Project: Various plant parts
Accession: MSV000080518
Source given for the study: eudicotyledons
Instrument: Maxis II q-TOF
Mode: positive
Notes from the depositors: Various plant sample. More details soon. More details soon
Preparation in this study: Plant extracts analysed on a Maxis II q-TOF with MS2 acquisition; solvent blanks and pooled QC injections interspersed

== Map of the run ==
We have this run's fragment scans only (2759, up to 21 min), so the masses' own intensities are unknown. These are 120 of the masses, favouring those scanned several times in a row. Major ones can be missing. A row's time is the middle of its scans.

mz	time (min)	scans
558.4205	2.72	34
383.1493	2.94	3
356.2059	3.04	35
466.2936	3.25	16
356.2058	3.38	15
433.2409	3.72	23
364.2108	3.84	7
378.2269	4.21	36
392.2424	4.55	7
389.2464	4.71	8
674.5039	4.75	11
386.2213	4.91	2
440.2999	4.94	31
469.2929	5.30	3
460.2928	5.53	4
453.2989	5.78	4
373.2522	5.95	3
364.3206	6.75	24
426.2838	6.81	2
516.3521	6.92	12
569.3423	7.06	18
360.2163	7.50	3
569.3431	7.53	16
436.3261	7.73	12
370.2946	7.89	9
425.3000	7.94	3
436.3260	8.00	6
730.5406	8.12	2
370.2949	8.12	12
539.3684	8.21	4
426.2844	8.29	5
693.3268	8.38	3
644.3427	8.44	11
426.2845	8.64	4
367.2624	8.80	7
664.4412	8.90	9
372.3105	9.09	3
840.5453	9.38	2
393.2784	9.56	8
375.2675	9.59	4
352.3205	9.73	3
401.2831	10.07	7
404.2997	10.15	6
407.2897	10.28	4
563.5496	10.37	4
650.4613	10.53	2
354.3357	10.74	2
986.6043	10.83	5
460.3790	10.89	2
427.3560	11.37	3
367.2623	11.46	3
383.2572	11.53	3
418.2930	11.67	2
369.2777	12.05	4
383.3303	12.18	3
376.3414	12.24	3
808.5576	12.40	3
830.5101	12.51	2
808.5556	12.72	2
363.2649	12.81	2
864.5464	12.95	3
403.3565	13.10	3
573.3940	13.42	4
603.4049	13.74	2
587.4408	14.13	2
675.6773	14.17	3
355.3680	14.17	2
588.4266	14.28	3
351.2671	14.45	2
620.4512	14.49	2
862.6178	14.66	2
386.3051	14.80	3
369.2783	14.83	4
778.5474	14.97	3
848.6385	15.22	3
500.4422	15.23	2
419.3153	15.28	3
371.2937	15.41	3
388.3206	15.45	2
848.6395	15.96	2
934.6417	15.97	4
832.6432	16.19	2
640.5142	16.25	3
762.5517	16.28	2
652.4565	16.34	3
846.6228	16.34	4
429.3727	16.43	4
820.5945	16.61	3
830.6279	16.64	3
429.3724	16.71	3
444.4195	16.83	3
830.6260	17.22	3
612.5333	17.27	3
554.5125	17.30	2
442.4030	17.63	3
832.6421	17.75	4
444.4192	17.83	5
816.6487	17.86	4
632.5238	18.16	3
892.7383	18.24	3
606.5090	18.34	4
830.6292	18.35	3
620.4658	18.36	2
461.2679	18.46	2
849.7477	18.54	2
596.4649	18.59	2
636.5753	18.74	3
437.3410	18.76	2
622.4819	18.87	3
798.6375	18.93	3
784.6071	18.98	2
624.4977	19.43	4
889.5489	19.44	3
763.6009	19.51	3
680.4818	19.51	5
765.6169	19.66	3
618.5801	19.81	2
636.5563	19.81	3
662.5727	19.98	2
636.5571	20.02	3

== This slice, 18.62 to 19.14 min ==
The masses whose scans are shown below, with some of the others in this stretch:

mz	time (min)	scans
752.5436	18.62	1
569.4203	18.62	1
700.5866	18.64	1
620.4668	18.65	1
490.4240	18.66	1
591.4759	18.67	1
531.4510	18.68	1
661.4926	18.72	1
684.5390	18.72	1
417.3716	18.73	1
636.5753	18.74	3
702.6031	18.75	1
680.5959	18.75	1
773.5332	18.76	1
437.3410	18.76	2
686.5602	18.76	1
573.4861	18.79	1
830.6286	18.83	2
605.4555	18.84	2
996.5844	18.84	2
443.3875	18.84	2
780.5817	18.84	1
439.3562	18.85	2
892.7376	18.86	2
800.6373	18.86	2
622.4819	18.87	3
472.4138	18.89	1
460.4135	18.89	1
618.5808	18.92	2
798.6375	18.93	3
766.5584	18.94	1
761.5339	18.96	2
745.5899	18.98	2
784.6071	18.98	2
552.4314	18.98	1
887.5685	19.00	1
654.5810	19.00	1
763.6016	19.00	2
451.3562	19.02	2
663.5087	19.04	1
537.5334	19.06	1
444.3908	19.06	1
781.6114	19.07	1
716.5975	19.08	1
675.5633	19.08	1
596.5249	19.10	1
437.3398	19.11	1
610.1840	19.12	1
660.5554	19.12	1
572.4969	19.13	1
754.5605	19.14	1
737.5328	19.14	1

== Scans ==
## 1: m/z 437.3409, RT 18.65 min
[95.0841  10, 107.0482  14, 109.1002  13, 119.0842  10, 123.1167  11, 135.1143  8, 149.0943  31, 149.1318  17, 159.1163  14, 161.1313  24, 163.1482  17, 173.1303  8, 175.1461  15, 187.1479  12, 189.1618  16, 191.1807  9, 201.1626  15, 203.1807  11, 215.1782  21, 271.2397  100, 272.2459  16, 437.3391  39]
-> Composition C30H45O2+; not identified further. Likely class: Prenol lipids.
Peak assignments:
m/z 107.0482 C7H7O+
m/z 109.1002 C8H13+
m/z 119.0842 C9H11+
m/z 159.1163 C12H15+
m/z 163.1482 C12H19+
m/z 187.1479 C14H19+
m/z 201.1626 C15H21+
m/z 215.1782 C16H23+
m/z 271.2397 C20H31+ (loss of C10H14O2)
m/z 437.3391 precursor

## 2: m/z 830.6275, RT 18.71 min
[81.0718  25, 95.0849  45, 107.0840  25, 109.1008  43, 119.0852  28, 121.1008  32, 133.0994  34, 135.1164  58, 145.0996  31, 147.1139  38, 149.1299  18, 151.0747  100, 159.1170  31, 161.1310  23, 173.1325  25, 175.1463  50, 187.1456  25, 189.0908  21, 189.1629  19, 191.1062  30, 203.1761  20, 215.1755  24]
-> Small ions: 159.1170 C12H15+, 119.0852 C9H11+, 109.1008 C8H13+, 95.0849 C7H11+.

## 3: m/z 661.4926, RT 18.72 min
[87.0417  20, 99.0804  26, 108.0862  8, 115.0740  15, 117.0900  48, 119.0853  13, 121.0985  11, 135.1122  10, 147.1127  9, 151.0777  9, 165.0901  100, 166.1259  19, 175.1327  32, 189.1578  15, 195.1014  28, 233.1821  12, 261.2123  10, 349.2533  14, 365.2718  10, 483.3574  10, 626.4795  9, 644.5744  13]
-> Tentative composition C42H65N2O4+. This ion alone may not settle the call.
Peak assignments:
m/z 99.0804 C6H11O+
m/z 115.0740 C6H11O2+
m/z 117.0900 C6H13O2+
m/z 119.0853 C9H11+
m/z 165.0901 C10H13O2+
m/z 175.1327 C9H19O3+
m/z 195.1014 C11H15O3+
m/z 483.3574 C30H47N2O3+ (loss of C12H18O)

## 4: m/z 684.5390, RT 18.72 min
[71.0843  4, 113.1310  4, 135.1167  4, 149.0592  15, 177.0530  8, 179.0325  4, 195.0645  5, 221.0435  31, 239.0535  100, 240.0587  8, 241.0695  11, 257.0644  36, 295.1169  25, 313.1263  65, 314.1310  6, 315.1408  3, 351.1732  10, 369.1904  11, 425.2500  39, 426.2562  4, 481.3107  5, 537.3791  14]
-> Tentative composition C39H74NO8+.
Peak assignments:
m/z 71.0843 C5H11+
m/z 149.0592 C9H9O2+
m/z 177.0530 C10H9O3+
m/z 195.0645 C10H11O4+
m/z 221.0435 C11H9O5+
m/z 239.0535 C11H11O6+
m/z 241.0695 C11H13O6+
m/z 257.0644 C11H13O7+
m/z 295.1169 C15H19O6+
m/z 313.1263 C15H21O7+
m/z 369.1904 C19H29O7+

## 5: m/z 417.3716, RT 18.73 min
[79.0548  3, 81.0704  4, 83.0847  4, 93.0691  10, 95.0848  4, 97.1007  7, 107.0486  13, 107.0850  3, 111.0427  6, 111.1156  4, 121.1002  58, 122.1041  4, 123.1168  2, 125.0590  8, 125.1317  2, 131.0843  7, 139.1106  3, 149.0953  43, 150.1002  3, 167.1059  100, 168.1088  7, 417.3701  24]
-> Tentative composition C28H49O2+.
Peak assignments:
m/z 93.0691 C7H9+
m/z 95.0848 C7H11+
m/z 97.1007 C7H13+
m/z 107.0486 C7H7O+
m/z 111.0427 C6H7O2+
m/z 125.0590 C7H9O2+
m/z 131.0843 C10H11+
m/z 149.0953 C10H13O+
m/z 167.1059 C10H15O2+
m/z 417.3701 precursor

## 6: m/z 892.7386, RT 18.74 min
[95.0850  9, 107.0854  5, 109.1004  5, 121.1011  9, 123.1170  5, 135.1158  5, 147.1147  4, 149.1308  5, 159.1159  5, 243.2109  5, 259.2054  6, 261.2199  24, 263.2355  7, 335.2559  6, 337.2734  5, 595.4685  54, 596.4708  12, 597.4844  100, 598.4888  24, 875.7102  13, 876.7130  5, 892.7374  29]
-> [M+NH4]+ of TG 54:8, C57H94O6 (rule-based lipid annotation).
Peak assignments:
m/z 95.0850 C7H11+
m/z 107.0854 C8H11+
m/z 109.1004 C8H13+
m/z 159.1159 C12H15+
m/z 243.2109 C18H27+
m/z 259.2054 C18H27O+
m/z 261.2199 C18H29O+
m/z 263.2355 C18H31O+
m/z 335.2559 C21H35O3+
m/z 337.2734 C21H37O3+
m/z 595.4685 C39H63O4+
m/z 597.4844 C39H65O4+
m/z 875.7102 C57H95O6+ (loss of NH3)
m/z 892.7374 precursor

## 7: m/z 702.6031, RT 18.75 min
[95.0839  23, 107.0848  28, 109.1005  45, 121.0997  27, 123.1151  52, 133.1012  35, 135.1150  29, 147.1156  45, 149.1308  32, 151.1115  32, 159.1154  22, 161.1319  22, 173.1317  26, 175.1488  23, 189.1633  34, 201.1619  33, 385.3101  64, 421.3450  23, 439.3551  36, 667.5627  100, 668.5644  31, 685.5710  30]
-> Ion C44H80NO5+, likely [M+NH4]+ of C44H76O5; structure open.
Peak assignments:
m/z 107.0848 C8H11+
m/z 109.1005 C8H13+
m/z 151.1115 C10H15O+
m/z 159.1154 C12H15+
m/z 189.1633 C14H21+
m/z 385.3101 C26H41O2+
m/z 667.5627 C44H75O4+ (loss of H2O + NH3)
m/z 685.5710 C44H77O5+ (loss of NH3)
Chance of each structure for C44H76O5 [M+NH4]+:
0.10 Iristectorene B, CCCCCCCCCCCCCC(=O)OCCCC1C(=C(C)C=O)CCC(C)(O)C1(C)CCC=C(C)C(O)CC=C(C)CCC=C(C)C
0.07 CCCCCCCCCCCCCC(=O)OC1CCC2(C)C3CCC4(C)C(C5COC(C(C)(C)O)C(O)C5)CCC4(C)C3=CCC2C1(C)C
0.83 other

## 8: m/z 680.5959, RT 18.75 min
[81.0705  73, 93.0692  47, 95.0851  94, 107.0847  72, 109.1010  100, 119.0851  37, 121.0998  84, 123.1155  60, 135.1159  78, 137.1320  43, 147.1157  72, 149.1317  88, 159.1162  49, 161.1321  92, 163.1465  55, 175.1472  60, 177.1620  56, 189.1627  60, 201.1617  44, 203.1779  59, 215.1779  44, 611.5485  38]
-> Ion C45H78NO3+, likely [M+NH4]+ of C45H74O3; structure open.
Peak assignments:
m/z 81.0705 C6H9+
m/z 93.0692 C7H9+
m/z 95.0851 C7H11+
m/z 107.0847 C8H11+
m/z 109.1010 C8H13+
m/z 119.0851 C9H11+
m/z 137.1320 C10H17+
m/z 159.1162 C12H15+
m/z 189.1627 C14H21+
m/z 203.1779 C15H23+
m/z 215.1779 C16H23+

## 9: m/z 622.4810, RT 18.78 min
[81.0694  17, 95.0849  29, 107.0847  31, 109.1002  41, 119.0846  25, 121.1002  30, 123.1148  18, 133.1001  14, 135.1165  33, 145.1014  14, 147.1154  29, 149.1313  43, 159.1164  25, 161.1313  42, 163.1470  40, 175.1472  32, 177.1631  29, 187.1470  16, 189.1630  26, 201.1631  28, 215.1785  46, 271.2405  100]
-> Ion C40H64NO4+, likely [M+NH4]+ of C40H60O4; structure open.
Peak assignments:
m/z 81.0694 C6H9+
m/z 95.0849 C7H11+
m/z 107.0847 C8H11+
m/z 109.1002 C8H13+
m/z 119.0846 C9H11+
m/z 145.1014 C11H13+
m/z 159.1164 C12H15+
m/z 163.1470 C12H19+
m/z 177.1631 C13H21+
m/z 187.1470 C14H19+
m/z 189.1630 C14H21+
m/z 201.1631 C15H21+
m/z 215.1785 C16H23+
m/z 271.2405 C20H31+

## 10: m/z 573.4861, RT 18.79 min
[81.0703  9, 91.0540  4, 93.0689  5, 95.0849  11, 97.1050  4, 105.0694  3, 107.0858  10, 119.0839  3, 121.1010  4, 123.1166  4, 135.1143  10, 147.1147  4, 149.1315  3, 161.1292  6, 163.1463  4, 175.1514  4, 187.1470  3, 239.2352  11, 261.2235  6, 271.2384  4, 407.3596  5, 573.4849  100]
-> Tentative composition C37H65O4+.
Peak assignments:
m/z 81.0703 C6H9+
m/z 91.0540 C7H7+
m/z 93.0689 C7H9+
m/z 95.0849 C7H11+
m/z 105.0694 C8H9+
m/z 107.0858 C8H11+
m/z 187.1470 C14H19+
m/z 239.2352 C16H31O+
m/z 573.4849 precursor

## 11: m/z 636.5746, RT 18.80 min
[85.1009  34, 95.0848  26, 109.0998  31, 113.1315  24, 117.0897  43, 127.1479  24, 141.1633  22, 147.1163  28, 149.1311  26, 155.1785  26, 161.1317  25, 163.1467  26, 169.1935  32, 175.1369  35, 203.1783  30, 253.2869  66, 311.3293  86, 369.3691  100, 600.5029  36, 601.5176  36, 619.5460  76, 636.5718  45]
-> Ion C36H78NO7+, likely [M+NH4]+ of C36H74O7; structure open. This scan alone may not settle the call.
Peak assignments:
m/z 85.1009 C6H13+
m/z 95.0848 C7H11+
m/z 113.1315 C8H17+
m/z 117.0897 C6H13O2+
m/z 127.1479 C9H19+
m/z 141.1633 C10H21+
m/z 155.1785 C11H23+
m/z 163.1467 C12H19+
m/z 203.1783 C15H23+
m/z 253.2869 C18H37+
m/z 311.3293 C21H43O+
m/z 619.5460 C36H75O7+ (loss of NH3)
m/z 636.5718 precursor
Chance of each structure for C36H74O7 [M+NH4]+:
0.15 CCCCCCCCCCCCCCCCCCOCC(C)OCC(C)OCC(C)OCC(C)OCC(C)OCC(C)O (in silico)
0.85 other

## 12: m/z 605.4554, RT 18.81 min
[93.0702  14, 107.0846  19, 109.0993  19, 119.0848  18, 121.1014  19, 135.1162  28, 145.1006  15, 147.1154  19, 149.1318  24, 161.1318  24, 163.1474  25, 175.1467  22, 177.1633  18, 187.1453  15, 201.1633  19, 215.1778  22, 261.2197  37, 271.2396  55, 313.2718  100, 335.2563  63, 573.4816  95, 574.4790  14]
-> Appears at about the same time as scan 9, and the two masses fit one molecule, C40H60O4, as [M+NH4]+ there and [M+H]+ here. The ion is then C40H61O4+.
Peak assignments:
m/z 93.0702 C7H9+
m/z 107.0846 C8H11+
m/z 119.0848 C9H11+
m/z 145.1006 C11H13+
m/z 163.1474 C12H19+
m/z 177.1633 C13H21+
m/z 201.1633 C15H21+
m/z 215.1778 C16H23+
m/z 261.2197 C18H29O+
m/z 313.2718 C19H37O3+
m/z 335.2563 C21H35O3+

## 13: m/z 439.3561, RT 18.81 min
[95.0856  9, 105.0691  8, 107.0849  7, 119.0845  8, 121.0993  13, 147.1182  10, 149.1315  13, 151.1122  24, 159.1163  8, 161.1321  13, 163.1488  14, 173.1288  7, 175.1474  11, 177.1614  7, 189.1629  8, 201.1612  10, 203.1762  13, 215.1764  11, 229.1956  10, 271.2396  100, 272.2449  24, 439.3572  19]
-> Composition C30H47O2+; not identified further. This scan alone may not settle the call.

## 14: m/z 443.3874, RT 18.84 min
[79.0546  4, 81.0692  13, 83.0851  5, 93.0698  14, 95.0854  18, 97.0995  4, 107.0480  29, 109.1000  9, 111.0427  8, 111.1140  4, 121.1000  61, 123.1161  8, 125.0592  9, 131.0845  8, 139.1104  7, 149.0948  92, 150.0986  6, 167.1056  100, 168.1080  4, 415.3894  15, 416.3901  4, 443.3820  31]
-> Composition C30H51O2+; not identified further.
Peak assignments:
m/z 81.0692 C6H9+
m/z 83.0851 C6H11+
m/z 93.0698 C7H9+
m/z 95.0854 C7H11+
m/z 107.0480 C7H7O+
m/z 109.1000 C8H13+
m/z 111.0427 C6H7O2+
m/z 125.0592 C7H9O2+
m/z 131.0845 C10H11+
m/z 139.1104 C9H15O+
m/z 149.0948 C10H13O+
m/z 167.1056 C10H15O2+
m/z 443.3820 precursor

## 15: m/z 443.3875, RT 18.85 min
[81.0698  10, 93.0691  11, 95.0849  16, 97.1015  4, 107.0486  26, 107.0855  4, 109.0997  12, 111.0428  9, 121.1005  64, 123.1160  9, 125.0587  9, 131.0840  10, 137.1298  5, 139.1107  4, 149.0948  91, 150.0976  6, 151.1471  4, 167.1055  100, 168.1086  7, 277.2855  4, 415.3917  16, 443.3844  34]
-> Composition C30H51O2+; not identified further.
Peak assignments:
m/z 81.0698 C6H9+
m/z 93.0691 C7H9+
m/z 95.0849 C7H11+
m/z 97.1015 C7H13+
m/z 107.0486 C7H7O+
m/z 107.0855 C8H11+
m/z 111.0428 C6H7O2+
m/z 125.0587 C7H9O2+
m/z 139.1107 C9H15O+
m/z 149.0948 C10H13O+
m/z 167.1055 C10H15O2+
m/z 415.3917 C29H51O+ (loss of CO)
m/z 443.3844 precursor

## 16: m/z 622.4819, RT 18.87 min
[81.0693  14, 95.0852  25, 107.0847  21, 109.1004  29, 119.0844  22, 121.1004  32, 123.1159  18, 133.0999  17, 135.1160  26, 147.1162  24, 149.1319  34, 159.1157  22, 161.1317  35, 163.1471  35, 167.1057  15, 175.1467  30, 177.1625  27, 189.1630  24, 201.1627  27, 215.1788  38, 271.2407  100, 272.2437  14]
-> Ion C40H64NO4+, likely [M+NH4]+ of C40H60O4; structure open.
Peak assignments:
m/z 81.0693 C6H9+
m/z 95.0852 C7H11+
m/z 107.0847 C8H11+
m/z 109.1004 C8H13+
m/z 119.0844 C9H11+
m/z 159.1157 C12H15+
m/z 163.1471 C12H19+
m/z 167.1057 C10H15O2+
m/z 177.1625 C13H21+
m/z 189.1630 C14H21+
m/z 201.1627 C15H21+
m/z 215.1788 C16H23+
m/z 271.2407 C20H31+

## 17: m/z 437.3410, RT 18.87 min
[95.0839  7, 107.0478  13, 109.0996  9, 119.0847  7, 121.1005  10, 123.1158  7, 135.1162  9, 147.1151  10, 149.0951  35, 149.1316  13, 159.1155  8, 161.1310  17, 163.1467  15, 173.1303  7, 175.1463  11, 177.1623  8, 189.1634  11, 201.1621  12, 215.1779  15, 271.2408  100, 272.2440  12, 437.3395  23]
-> Composition C30H45O2+; not identified further. Likely class: Prenol lipids.
Peak assignments:
m/z 107.0478 C7H7O+
m/z 119.0847 C9H11+
m/z 149.0951 C10H13O+
m/z 159.1155 C12H15+
m/z 163.1467 C12H19+
m/z 177.1623 C13H21+
m/z 189.1634 C14H21+
m/z 201.1621 C15H21+
m/z 215.1779 C16H23+
m/z 271.2408 C20H31+ (loss of C10H14O2)
m/z 437.3395 precursor

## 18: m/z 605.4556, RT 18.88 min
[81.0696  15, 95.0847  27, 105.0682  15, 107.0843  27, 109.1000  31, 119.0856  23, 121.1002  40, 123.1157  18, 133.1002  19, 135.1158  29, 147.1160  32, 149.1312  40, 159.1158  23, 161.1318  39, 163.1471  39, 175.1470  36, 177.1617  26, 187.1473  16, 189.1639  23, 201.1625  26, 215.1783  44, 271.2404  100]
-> Elutes with scan 9, and together they fit one molecule, C40H60O4, as [M+NH4]+ there and [M+H]+ here. So this ion is probably C40H61O4+.
Peak assignments:
m/z 81.0696 C6H9+
m/z 95.0847 C7H11+
m/z 107.0843 C8H11+
m/z 109.1000 C8H13+
m/z 119.0856 C9H11+
m/z 159.1158 C12H15+
m/z 163.1471 C12H19+
m/z 187.1473 C14H19+
m/z 189.1639 C14H21+
m/z 201.1625 C15H21+
m/z 215.1783 C16H23+
m/z 271.2404 C20H31+

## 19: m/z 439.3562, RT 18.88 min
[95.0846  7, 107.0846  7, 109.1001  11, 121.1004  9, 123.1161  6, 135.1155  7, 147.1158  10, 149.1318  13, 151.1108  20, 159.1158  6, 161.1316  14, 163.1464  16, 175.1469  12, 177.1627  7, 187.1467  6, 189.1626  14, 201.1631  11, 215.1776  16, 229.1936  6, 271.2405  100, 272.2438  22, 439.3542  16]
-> Composition C30H47O2+; not identified further.
Peak assignments:
m/z 95.0846 C7H11+
m/z 107.0846 C8H11+
m/z 109.1001 C8H13+
m/z 151.1108 C10H15O+
m/z 159.1158 C12H15+
m/z 177.1627 C13H21+
m/z 187.1467 C14H19+
m/z 189.1626 C14H21+
m/z 201.1631 C15H21+
m/z 229.1936 C17H25+
m/z 271.2405 C20H31+ (loss of C10H16O2)
m/z 439.3542 precursor

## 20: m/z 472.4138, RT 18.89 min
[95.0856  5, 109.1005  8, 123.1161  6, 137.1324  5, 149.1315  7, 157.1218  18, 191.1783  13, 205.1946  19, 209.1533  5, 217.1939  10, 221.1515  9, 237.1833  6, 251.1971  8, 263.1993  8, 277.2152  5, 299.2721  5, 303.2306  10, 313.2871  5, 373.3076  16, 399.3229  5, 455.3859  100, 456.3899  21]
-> Tentative composition C31H54NO2+.
Peak assignments:
m/z 95.0856 C7H11+
m/z 109.1005 C8H13+
m/z 137.1324 C10H17+
m/z 157.1218 C9H17O2+
m/z 191.1783 C14H23+
m/z 205.1946 C15H25+
m/z 209.1533 C13H21O2+
m/z 217.1939 C16H25+
m/z 237.1833 C15H25O2+
m/z 263.1993 C17H27O2+
m/z 277.2152 C18H29O2+ (loss of C13H25N)
m/z 299.2721 C22H35+ (loss of C9H19NO2)
m/z 303.2306 C20H31O2+ (loss of C11H23N)
m/z 313.2871 C23H37+ (loss of C8H17NO2)
m/z 373.3076 C25H41O2+ (loss of C6H13N)
m/z 399.3229 C27H43O2+ (loss of C4H11N)
m/z 455.3859 C31H51O2+ (loss of NH3)

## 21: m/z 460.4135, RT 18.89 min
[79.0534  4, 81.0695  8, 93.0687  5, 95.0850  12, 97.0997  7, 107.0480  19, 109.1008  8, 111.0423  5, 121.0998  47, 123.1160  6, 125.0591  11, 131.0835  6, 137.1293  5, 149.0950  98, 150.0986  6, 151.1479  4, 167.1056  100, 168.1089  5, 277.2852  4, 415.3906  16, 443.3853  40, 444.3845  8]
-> Tentative composition C30H54NO2+.
Peak assignments:
m/z 79.0534 C6H7+
m/z 81.0695 C6H9+
m/z 93.0687 C7H9+
m/z 95.0850 C7H11+
m/z 107.0480 C7H7O+
m/z 109.1008 C8H13+
m/z 125.0591 C7H9O2+
m/z 149.0950 C10H13O+
m/z 151.1479 C11H19+
m/z 167.1056 C10H15O2+
m/z 415.3906 C29H51O+ (loss of CH3NO)
m/z 443.3853 C30H51O2+ (loss of NH3)

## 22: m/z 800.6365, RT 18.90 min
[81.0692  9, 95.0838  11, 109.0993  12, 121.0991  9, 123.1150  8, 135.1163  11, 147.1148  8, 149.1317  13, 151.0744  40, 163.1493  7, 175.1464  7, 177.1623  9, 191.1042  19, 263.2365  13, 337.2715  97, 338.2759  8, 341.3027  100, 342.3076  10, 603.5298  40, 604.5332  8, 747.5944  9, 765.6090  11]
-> Small ions: 81.0692 C6H9+.

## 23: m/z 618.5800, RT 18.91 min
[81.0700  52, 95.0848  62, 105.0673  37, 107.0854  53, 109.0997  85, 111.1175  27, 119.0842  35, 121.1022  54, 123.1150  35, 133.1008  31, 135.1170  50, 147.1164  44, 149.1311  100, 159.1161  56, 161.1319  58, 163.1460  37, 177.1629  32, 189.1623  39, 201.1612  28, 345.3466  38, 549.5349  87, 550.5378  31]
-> Small ions: 159.1161 C12H15+, 107.0854 C8H11+, 95.0848 C7H11+, 81.0700 C6H9+.

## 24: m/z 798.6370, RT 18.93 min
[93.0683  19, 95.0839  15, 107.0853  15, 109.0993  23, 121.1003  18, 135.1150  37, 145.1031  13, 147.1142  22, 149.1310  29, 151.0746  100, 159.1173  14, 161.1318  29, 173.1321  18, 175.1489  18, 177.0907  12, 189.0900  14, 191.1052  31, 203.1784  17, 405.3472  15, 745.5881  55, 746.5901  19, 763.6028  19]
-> Tentative composition C53H84NO4+.
Peak assignments:
m/z 107.0853 C8H11+
m/z 151.0746 C9H11O2+
m/z 177.0907 C11H13O2+
m/z 189.0900 C12H13O2+
m/z 191.1052 C12H15O2+
m/z 203.1784 C15H23+
m/z 745.5881 C53H77O2+ (loss of 2 H2O + NH3)
m/z 763.6028 C53H79O3+ (loss of H2O + NH3)

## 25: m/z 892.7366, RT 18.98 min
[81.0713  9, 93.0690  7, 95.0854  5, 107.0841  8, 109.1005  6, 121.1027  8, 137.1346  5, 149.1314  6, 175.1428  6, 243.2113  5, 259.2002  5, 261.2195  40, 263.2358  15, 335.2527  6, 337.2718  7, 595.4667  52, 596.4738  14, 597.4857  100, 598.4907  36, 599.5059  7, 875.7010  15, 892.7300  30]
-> triacylglycerol; TG 54:8; C57H94O6; [M+NH4]+.
Peak assignments:
m/z 93.0690 C7H9+
m/z 95.0854 C7H11+
m/z 109.1005 C8H13+
m/z 261.2195 C18H29O+
m/z 263.2358 C18H31O+
m/z 337.2718 C21H37O3+
m/z 597.4857 C39H65O4+
m/z 892.7300 precursor

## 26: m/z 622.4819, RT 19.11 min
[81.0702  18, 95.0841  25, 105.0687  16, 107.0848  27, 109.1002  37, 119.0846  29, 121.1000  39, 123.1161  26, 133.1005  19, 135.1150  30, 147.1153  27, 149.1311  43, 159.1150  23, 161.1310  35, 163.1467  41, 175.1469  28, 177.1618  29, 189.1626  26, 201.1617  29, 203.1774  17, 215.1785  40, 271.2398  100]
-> Ion C40H64NO4+, likely [M+NH4]+ of C40H60O4; structure open.
Peak assignments:
m/z 81.0702 C6H9+
m/z 105.0687 C8H9+
m/z 107.0848 C8H11+
m/z 109.1002 C8H13+
m/z 119.0846 C9H11+
m/z 163.1467 C12H19+
m/z 189.1626 C14H21+
m/z 215.1785 C16H23+
m/z 271.2398 C20H31+

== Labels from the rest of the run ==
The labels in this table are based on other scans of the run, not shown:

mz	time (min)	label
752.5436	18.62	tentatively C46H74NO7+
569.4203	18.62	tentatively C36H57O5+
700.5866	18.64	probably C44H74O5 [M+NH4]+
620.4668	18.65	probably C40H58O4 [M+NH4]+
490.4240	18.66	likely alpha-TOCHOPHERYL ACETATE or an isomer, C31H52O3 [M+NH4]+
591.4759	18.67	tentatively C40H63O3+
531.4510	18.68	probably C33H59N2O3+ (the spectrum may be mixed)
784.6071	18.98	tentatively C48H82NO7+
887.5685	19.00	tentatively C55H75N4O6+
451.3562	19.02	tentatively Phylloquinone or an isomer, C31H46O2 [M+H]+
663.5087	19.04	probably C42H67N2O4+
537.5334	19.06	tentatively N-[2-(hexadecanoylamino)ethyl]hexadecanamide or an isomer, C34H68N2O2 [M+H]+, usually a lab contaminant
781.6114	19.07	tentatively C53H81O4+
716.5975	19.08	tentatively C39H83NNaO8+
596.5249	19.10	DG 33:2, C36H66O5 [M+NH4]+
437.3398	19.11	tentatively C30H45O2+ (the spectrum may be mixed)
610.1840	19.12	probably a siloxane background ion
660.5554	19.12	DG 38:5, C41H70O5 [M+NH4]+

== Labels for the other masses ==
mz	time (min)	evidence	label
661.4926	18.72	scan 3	tentatively C42H65N2O4+
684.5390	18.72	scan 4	tentatively C39H74NO8+
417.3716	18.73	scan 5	tentatively C28H49O2+
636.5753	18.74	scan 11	probably C36H74O7 [M+NH4]+
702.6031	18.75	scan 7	probably C44H76O5 [M+NH4]+
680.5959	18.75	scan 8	probably C45H74O3 [M+NH4]+
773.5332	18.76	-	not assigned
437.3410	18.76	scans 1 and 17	C30H45O2+
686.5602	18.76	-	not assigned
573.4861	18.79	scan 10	tentatively C37H65O4+
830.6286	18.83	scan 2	not assigned
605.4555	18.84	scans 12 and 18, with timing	probably [M+H]+ of the molecule that gives 622.4819 (C40H60O4)
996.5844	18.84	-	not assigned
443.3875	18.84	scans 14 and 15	C30H51O2+
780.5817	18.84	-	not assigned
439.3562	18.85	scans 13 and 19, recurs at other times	probably C30H47O2+ (perhaps background, or a peak's tail)
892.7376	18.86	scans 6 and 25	TG 54:8, C57H94O6 [M+NH4]+
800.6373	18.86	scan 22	not assigned
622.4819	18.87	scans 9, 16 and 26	probably C40H60O4 [M+NH4]+
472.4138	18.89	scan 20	tentatively C31H54NO2+
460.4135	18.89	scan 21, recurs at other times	tentatively C30H54NO2+ (perhaps background, or a peak's tail)
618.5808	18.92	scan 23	not assigned
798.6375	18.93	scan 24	tentatively C53H84NO4+
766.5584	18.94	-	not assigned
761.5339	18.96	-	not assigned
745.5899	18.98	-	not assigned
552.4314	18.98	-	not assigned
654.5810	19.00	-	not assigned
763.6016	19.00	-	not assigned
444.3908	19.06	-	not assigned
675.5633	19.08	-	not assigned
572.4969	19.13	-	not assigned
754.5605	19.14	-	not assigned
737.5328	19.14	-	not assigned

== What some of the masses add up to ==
- At 18.87 min, 2 masses probably come from one molecule, C40H60O4: 622.4819 [M+NH4]+ and 605.4555 [M+H]+.